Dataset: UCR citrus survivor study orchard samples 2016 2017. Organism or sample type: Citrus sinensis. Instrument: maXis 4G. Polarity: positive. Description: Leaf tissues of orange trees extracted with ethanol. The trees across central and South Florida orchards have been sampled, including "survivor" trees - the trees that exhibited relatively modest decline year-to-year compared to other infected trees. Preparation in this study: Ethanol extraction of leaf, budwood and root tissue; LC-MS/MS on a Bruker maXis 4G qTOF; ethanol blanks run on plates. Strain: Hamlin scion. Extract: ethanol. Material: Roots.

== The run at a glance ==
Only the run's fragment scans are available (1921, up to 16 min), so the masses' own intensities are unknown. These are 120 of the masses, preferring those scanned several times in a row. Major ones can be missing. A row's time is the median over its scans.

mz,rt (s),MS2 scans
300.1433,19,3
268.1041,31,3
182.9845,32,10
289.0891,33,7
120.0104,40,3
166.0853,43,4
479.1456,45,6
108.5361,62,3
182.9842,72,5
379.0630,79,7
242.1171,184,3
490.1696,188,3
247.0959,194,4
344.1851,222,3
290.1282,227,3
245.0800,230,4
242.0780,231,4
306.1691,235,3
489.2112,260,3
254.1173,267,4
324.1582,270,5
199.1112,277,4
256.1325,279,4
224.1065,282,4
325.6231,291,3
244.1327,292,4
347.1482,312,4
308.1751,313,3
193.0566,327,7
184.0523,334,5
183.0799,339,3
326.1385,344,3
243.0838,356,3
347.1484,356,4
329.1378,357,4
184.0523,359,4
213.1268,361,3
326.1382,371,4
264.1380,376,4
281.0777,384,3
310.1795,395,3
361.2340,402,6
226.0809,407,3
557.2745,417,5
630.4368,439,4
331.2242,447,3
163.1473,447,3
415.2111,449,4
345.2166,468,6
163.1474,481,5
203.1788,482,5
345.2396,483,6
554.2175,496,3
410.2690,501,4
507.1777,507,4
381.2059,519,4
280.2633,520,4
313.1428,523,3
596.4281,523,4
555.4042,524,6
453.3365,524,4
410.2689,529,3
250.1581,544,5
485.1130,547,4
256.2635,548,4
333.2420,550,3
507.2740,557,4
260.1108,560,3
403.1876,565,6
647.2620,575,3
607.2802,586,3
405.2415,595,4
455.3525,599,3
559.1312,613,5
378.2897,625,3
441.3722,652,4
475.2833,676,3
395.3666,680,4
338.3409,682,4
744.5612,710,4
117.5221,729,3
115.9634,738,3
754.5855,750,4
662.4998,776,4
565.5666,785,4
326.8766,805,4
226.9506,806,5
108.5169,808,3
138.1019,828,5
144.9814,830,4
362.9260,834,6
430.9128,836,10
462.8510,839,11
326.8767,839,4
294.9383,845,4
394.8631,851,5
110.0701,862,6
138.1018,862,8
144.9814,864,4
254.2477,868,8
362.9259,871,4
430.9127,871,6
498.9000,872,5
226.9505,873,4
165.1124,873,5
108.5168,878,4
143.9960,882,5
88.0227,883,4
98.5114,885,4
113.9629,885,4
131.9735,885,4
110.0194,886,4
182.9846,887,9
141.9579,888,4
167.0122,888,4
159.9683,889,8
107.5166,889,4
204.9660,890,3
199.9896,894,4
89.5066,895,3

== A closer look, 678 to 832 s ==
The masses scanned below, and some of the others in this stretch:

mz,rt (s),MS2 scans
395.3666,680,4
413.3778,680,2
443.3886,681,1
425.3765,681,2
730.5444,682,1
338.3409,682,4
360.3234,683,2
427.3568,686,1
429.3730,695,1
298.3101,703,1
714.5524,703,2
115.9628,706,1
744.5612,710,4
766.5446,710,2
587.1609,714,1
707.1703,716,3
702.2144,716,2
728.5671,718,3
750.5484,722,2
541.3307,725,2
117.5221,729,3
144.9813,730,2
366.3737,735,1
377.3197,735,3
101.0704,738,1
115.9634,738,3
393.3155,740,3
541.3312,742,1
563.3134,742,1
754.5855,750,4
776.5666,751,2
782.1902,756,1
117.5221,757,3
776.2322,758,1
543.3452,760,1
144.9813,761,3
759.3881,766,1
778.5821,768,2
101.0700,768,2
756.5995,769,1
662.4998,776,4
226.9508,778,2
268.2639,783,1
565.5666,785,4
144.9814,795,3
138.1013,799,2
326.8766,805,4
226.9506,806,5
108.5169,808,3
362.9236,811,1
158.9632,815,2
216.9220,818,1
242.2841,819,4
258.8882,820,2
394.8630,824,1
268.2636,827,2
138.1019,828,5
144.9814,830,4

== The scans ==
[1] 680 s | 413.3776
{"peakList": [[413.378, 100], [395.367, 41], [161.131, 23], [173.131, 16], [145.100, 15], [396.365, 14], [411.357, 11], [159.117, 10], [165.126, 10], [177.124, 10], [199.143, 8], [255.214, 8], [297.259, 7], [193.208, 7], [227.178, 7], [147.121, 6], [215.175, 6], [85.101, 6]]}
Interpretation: Ion formula C29H49O+; adduct and structure open.

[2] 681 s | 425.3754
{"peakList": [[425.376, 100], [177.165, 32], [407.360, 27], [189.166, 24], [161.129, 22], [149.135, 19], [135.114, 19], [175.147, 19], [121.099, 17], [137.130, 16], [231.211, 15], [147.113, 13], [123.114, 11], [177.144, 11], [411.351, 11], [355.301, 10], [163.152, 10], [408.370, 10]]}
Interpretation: Tentative composition C30H49O+.

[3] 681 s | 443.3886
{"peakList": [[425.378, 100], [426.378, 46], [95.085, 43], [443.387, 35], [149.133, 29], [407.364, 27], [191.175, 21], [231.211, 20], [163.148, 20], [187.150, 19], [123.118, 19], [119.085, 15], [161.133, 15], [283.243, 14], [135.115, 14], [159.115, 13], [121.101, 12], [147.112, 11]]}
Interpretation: Ion formula C30H51O2+; adduct and structure open.
Assigned peaks:
  95.085 = C7H11+
  119.085 = C9H11+
  121.101 = C9H13+
  123.118 = C9H15+
  149.133 = C11H17+
  161.133 = C12H17+
  163.148 = C12H19+
  231.211 = C17H27+
  283.243 = C21H31+
  407.364 = C30H47+ loss of 2 H2O
  425.378 = C30H49O+ loss of H2O
  443.387 = C30H51O2+ precursor

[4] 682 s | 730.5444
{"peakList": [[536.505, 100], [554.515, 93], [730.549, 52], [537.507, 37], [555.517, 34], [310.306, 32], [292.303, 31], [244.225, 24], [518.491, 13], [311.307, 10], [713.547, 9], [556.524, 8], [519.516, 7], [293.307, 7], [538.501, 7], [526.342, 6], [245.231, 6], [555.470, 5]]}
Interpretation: [M+H]+ of C40H75NO10; a weak lead is CCCCCCC=CCCCCCCCCCC(O)C(COC1OC(C(=O)O)C(O)C(O)C1O)NC(=O)C(O)CCCCCCCCCCCC or something close to it. Class: Sphingolipids.
Assigned peaks:
  244.225 = C14H30NO2+
  518.491 = C34H64NO2+
  519.516 = C35H67O2+
  536.505 = C34H66NO3+
  538.501 = C37H64NO+
  554.515 = C34H68NO4+
  730.549 = C40H76NO10+ precursor

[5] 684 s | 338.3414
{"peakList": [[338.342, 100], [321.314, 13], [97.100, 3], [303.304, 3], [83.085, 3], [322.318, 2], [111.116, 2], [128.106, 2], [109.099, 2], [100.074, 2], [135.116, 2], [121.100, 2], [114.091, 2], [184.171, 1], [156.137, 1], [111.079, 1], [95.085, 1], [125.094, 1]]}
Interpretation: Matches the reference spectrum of FA 22:1 amide: C22H43NO, ion [M+H]+. Class: fatty acid amide.
Assigned peaks:
  83.085 = C6H11+
  95.085 = C7H11+
  97.100 = C7H13+
  100.074 = C5H10NO+
  111.079 = C7H11O+
  111.116 = C8H15+
  114.091 = C6H12NO+
  121.100 = C9H13+
  128.106 = C7H14NO+
  135.116 = C10H15+
  156.137 = C9H18NO+
  184.171 = C11H22NO+
  303.304 = C22H39+ loss of H2O + NH3
  321.314 = C22H41O+ loss of NH3
  338.342 = C22H44NO+ precursor

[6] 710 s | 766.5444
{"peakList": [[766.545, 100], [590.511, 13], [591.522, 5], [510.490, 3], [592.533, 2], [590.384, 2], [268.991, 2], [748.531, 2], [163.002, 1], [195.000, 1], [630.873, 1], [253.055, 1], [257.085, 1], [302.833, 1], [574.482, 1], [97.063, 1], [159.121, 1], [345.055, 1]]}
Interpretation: [M+Na]+ of C41H77NO10; a weak lead is CCCCCC=CCCCCCCCCCC(O)C(COC1OC(C(=O)O)C(O)C(O)C1O)NC(=O)C(O)CCCCCCCCCCCCCC or something close to it. Another ion of the same compound would help confirm this.
Assigned peaks:
  97.063 = C4H10NaO+
  253.055 = C8H13O9+
  257.085 = C8H17O9+
  510.490 = C32H64NO3+
  590.511 = C35H69NNaO4+
  591.522 = C34H71O7+
  592.533 = C37H70NO4+
  748.531 = C41H75NNaO9+ loss of H2O
  766.545 = C41H77NNaO10+ precursor

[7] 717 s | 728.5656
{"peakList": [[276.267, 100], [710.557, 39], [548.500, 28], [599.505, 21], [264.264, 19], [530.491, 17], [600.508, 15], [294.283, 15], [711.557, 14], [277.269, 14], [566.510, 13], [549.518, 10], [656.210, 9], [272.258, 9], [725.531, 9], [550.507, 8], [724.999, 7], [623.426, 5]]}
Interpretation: Lipid HexCer 35:2;O3 (C41H77NO9, [M+H]+); chains and positions are not fixed.
Assigned peaks:
  272.258 = C16H34NO2+
  276.267 = C19H34N+
  530.491 = C35H64NO2+
  548.500 = C35H66NO3+
  566.510 = C35H68NO4+
  599.505 = C39H67O4+
  710.557 = C41H76NO8+ loss of H2O

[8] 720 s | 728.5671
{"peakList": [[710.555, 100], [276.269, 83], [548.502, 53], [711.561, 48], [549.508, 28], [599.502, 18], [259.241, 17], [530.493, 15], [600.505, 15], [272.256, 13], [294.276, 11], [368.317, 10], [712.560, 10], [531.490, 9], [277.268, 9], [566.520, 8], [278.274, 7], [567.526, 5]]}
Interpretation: Lipid HexCer 35:2;O3 (C41H77NO9, [M+H]+); chains and positions are not fixed.
Assigned peaks:
  259.241 = C19H31+
  272.256 = C16H34NO2+
  276.269 = C19H34N+
  294.276 = C19H36NO+
  368.317 = C22H42NO3+
  530.493 = C35H64NO2+
  531.490 = C39H63+
  548.502 = C35H66NO3+
  599.502 = C39H67O4+
  710.555 = C41H76NO8+ loss of H2O

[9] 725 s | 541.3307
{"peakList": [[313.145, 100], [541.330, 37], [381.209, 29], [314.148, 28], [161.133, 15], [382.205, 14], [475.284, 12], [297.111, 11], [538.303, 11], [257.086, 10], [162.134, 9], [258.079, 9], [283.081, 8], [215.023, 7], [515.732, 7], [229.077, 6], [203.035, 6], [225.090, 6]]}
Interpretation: Fragments with one fitting formula: 161.133 C12H17+. Formula candidates: C28H49N2O6S+, score 0.21.

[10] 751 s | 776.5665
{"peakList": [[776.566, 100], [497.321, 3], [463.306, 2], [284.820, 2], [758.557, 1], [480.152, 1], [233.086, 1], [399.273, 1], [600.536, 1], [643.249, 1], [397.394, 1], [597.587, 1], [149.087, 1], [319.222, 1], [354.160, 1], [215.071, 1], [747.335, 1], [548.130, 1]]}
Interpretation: Tentative composition C43H79NNaO9+. Another ion of the same compound would help confirm this.

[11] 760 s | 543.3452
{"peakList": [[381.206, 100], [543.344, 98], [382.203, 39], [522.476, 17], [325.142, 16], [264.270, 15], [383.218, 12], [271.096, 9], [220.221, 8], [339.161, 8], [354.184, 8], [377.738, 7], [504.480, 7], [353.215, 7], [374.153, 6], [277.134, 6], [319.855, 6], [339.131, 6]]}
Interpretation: Formula candidates: C28H51N2O6S+, score 0.20.

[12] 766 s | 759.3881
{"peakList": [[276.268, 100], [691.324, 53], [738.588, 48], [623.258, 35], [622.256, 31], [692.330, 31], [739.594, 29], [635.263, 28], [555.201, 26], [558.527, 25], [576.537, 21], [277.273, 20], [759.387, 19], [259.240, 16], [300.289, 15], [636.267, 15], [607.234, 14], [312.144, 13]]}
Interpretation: Ion formula C48H55O8+; adduct and structure open. A better scan would help confirm this. Much of the strong signal is not assigned to this ion.

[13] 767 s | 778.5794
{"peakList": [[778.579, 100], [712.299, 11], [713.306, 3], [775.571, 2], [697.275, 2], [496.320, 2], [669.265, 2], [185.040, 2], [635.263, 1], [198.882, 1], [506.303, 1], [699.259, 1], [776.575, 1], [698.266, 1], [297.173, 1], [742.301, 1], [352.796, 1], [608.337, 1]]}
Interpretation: Tentative composition C43H81NNaO9+. Another ion of the same compound would help confirm this.

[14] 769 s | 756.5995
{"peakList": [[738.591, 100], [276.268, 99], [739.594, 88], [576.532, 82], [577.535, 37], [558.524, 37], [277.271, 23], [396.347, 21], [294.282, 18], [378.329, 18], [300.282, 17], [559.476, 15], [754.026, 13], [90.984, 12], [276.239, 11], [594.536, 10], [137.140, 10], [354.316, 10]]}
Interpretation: Ion C43H82NO9+, likely [M+H]+ of C43H81NO9; structure open. Class: Sphingolipids.
Assigned peaks:
  276.268 = C19H34N+
  354.316 = C25H40N+
  396.347 = C24H46NO3+
  558.524 = C37H68NO2+
  576.532 = C37H70NO3+
  738.591 = C43H80NO8+ loss of H2O

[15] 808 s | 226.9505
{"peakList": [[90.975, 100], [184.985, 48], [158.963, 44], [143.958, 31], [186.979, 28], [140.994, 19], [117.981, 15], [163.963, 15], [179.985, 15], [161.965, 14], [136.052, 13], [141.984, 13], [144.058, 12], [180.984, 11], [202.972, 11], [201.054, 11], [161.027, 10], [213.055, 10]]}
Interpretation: Reads as salt cluster ion.

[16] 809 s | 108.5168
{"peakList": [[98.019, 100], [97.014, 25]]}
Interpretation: Reads as inorganic or metal-containing ion. A better scan would help confirm this.

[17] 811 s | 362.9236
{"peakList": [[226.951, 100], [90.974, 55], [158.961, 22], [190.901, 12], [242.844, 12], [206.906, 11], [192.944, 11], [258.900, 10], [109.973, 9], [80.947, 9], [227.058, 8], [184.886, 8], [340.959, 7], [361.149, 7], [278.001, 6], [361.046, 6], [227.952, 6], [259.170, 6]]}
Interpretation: Reads as salt cluster ion.

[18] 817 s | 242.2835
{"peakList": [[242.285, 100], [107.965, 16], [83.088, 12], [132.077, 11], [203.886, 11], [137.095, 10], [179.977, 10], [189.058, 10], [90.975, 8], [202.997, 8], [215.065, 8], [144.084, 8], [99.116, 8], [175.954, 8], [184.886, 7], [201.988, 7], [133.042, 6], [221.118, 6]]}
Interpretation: Tentative composition C16H36N+. A better scan would help confirm this.

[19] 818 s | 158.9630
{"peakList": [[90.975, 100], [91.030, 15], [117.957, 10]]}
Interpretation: Reads as salt cluster ion. A better scan would help confirm this.

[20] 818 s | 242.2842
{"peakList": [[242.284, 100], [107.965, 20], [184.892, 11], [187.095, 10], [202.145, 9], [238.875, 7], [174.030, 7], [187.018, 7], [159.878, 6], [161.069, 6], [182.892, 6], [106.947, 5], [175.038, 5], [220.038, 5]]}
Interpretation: Tentative composition C16H36N+.

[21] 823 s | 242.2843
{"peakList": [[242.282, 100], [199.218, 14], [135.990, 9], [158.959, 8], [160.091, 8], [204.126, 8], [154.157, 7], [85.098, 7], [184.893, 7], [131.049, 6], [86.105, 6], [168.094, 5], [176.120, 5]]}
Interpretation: Tentative composition C16H36N+.

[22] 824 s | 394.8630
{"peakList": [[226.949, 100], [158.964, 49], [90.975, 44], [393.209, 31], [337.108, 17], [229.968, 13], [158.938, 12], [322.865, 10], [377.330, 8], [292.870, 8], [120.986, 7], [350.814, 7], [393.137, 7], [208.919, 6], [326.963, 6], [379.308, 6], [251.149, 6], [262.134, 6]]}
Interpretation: Reads as inorganic or metal-containing ion.

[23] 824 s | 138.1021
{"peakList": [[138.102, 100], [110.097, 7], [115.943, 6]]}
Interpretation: Ion formula C7H12N3+; adduct and structure open. A better scan would help confirm this.

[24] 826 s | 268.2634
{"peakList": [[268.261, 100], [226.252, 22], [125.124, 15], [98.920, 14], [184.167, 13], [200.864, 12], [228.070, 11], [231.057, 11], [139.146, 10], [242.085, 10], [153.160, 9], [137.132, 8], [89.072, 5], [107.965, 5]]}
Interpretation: Tentative composition C17H34NO+. A better scan would help confirm this.

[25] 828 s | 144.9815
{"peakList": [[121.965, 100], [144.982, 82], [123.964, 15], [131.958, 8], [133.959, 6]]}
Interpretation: Reads as inorganic or metal-containing ion.

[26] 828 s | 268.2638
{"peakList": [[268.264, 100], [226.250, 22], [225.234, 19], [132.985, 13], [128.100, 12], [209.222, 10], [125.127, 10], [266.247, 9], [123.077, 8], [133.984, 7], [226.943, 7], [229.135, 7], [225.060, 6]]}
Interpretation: Tentative composition C17H34NO+. A better scan would help confirm this.

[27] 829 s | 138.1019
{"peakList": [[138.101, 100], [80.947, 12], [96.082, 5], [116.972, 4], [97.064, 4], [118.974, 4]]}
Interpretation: Tentative composition C7H12N3+.

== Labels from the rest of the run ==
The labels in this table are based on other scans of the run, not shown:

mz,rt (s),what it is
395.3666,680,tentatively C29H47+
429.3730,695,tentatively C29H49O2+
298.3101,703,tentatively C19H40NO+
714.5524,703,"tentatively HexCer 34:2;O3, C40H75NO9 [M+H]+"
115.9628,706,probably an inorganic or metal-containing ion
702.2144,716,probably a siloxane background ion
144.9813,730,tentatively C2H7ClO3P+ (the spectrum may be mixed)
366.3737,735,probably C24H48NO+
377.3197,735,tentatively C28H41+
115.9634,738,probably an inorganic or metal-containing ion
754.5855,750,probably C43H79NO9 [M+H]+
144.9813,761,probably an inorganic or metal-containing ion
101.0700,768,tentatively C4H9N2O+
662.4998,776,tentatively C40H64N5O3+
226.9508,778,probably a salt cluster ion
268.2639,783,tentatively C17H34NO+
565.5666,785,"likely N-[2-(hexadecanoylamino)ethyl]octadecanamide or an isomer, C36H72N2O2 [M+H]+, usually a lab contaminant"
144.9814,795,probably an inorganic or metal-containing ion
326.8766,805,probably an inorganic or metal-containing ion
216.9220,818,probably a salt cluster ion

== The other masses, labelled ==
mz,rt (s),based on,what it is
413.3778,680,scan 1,probably C29H49O+
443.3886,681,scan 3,C30H51O2+
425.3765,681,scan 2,tentatively C30H49O+
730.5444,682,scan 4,"tentatively CCCCCCC=CCCCCCCCCCC(O)C(COC1OC(C(=O)O)C(O)C(O)C1O)NC(=O)C(O)CCCCCCCCCCCC or an isomer, C40H75NO10 [M+H]+"
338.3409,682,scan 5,"putatively FA 22:1 amide, C22H43NO [M+H]+, usually a lab contaminant"
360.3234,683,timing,"probably [M+Na]+ of the molecule that gives 338.3409 (putatively FA 22:1 amide), usually a lab contaminant"
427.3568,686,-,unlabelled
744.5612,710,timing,probably [M+H]+ of the molecule that gives 766.5446 (C41H77NO10)
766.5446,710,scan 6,"tentatively CCCCCC=CCCCCCCCCCC(O)C(COC1OC(C(=O)O)C(O)C(O)C1O)NC(=O)C(O)CCCCCCCCCCCCCC or an isomer, C41H77NO10 [M+Na]+"
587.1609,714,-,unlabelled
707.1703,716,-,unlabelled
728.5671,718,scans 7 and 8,"HexCer 35:2;O3, C41H77NO9 [M+H]+"
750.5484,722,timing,probably [M+Na]+ of the molecule that gives 728.5671 (HexCer 35:2;O3)
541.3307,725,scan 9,unlabelled
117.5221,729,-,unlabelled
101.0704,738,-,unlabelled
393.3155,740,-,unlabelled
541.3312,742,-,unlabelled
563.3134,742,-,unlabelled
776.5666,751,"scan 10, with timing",probably [M+Na]+ of the molecule that gives 754.5855 (C43H79NO9)
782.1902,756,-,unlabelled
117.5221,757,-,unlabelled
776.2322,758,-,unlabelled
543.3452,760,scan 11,unlabelled
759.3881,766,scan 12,probably C48H55O8+ (the spectrum may be mixed)
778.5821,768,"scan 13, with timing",probably [M+Na]+ of the molecule that gives 756.5995 (C43H81NO9)
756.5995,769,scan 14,probably C43H81NO9 [M+H]+
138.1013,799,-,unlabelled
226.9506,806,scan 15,probably a salt cluster ion
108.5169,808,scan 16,probably an inorganic or metal-containing ion
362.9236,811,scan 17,probably a salt cluster ion
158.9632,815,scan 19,probably a salt cluster ion
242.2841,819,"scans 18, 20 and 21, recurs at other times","tentatively C16H36N+ (perhaps background, or a peak's tail)"
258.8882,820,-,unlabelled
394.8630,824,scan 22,probably an inorganic or metal-containing ion
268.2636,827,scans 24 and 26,tentatively C17H34NO+
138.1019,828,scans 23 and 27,probably C7H12N3+
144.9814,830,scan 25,probably an inorganic or metal-containing ion

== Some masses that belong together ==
- At 682 s, 2 masses probably come from one molecule, putatively FA 22:1 amide (C22H43NO), usually a lab contaminant: 338.3409 [M+H]+ and 360.3234 [M+Na]+.
- At 710 s, 2 masses probably come from one molecule, tentatively CCCCCC=CCCCCCCCCCC(O)C(COC1OC(C(=O)O)C(O)C(O)C1O)NC(=O)C(O)CCCCCCCCCCCCCC or an isomer (C41H77NO10): 766.5446 [M+Na]+ and 744.5612 [M+H]+.
- At 718 s, 2 masses probably come from one molecule, HexCer 35:2;O3 (C41H77NO9): 728.5671 [M+H]+ and 750.5484 [M+Na]+.
- At 750 s, 2 masses probably come from one molecule, C43H79NO9: 754.5855 [M+H]+ and 776.5666 [M+Na]+.
- At 769 s, 2 masses probably come from one molecule, C43H81NO9: 756.5995 [M+H]+ and 778.5821 [M+Na]+.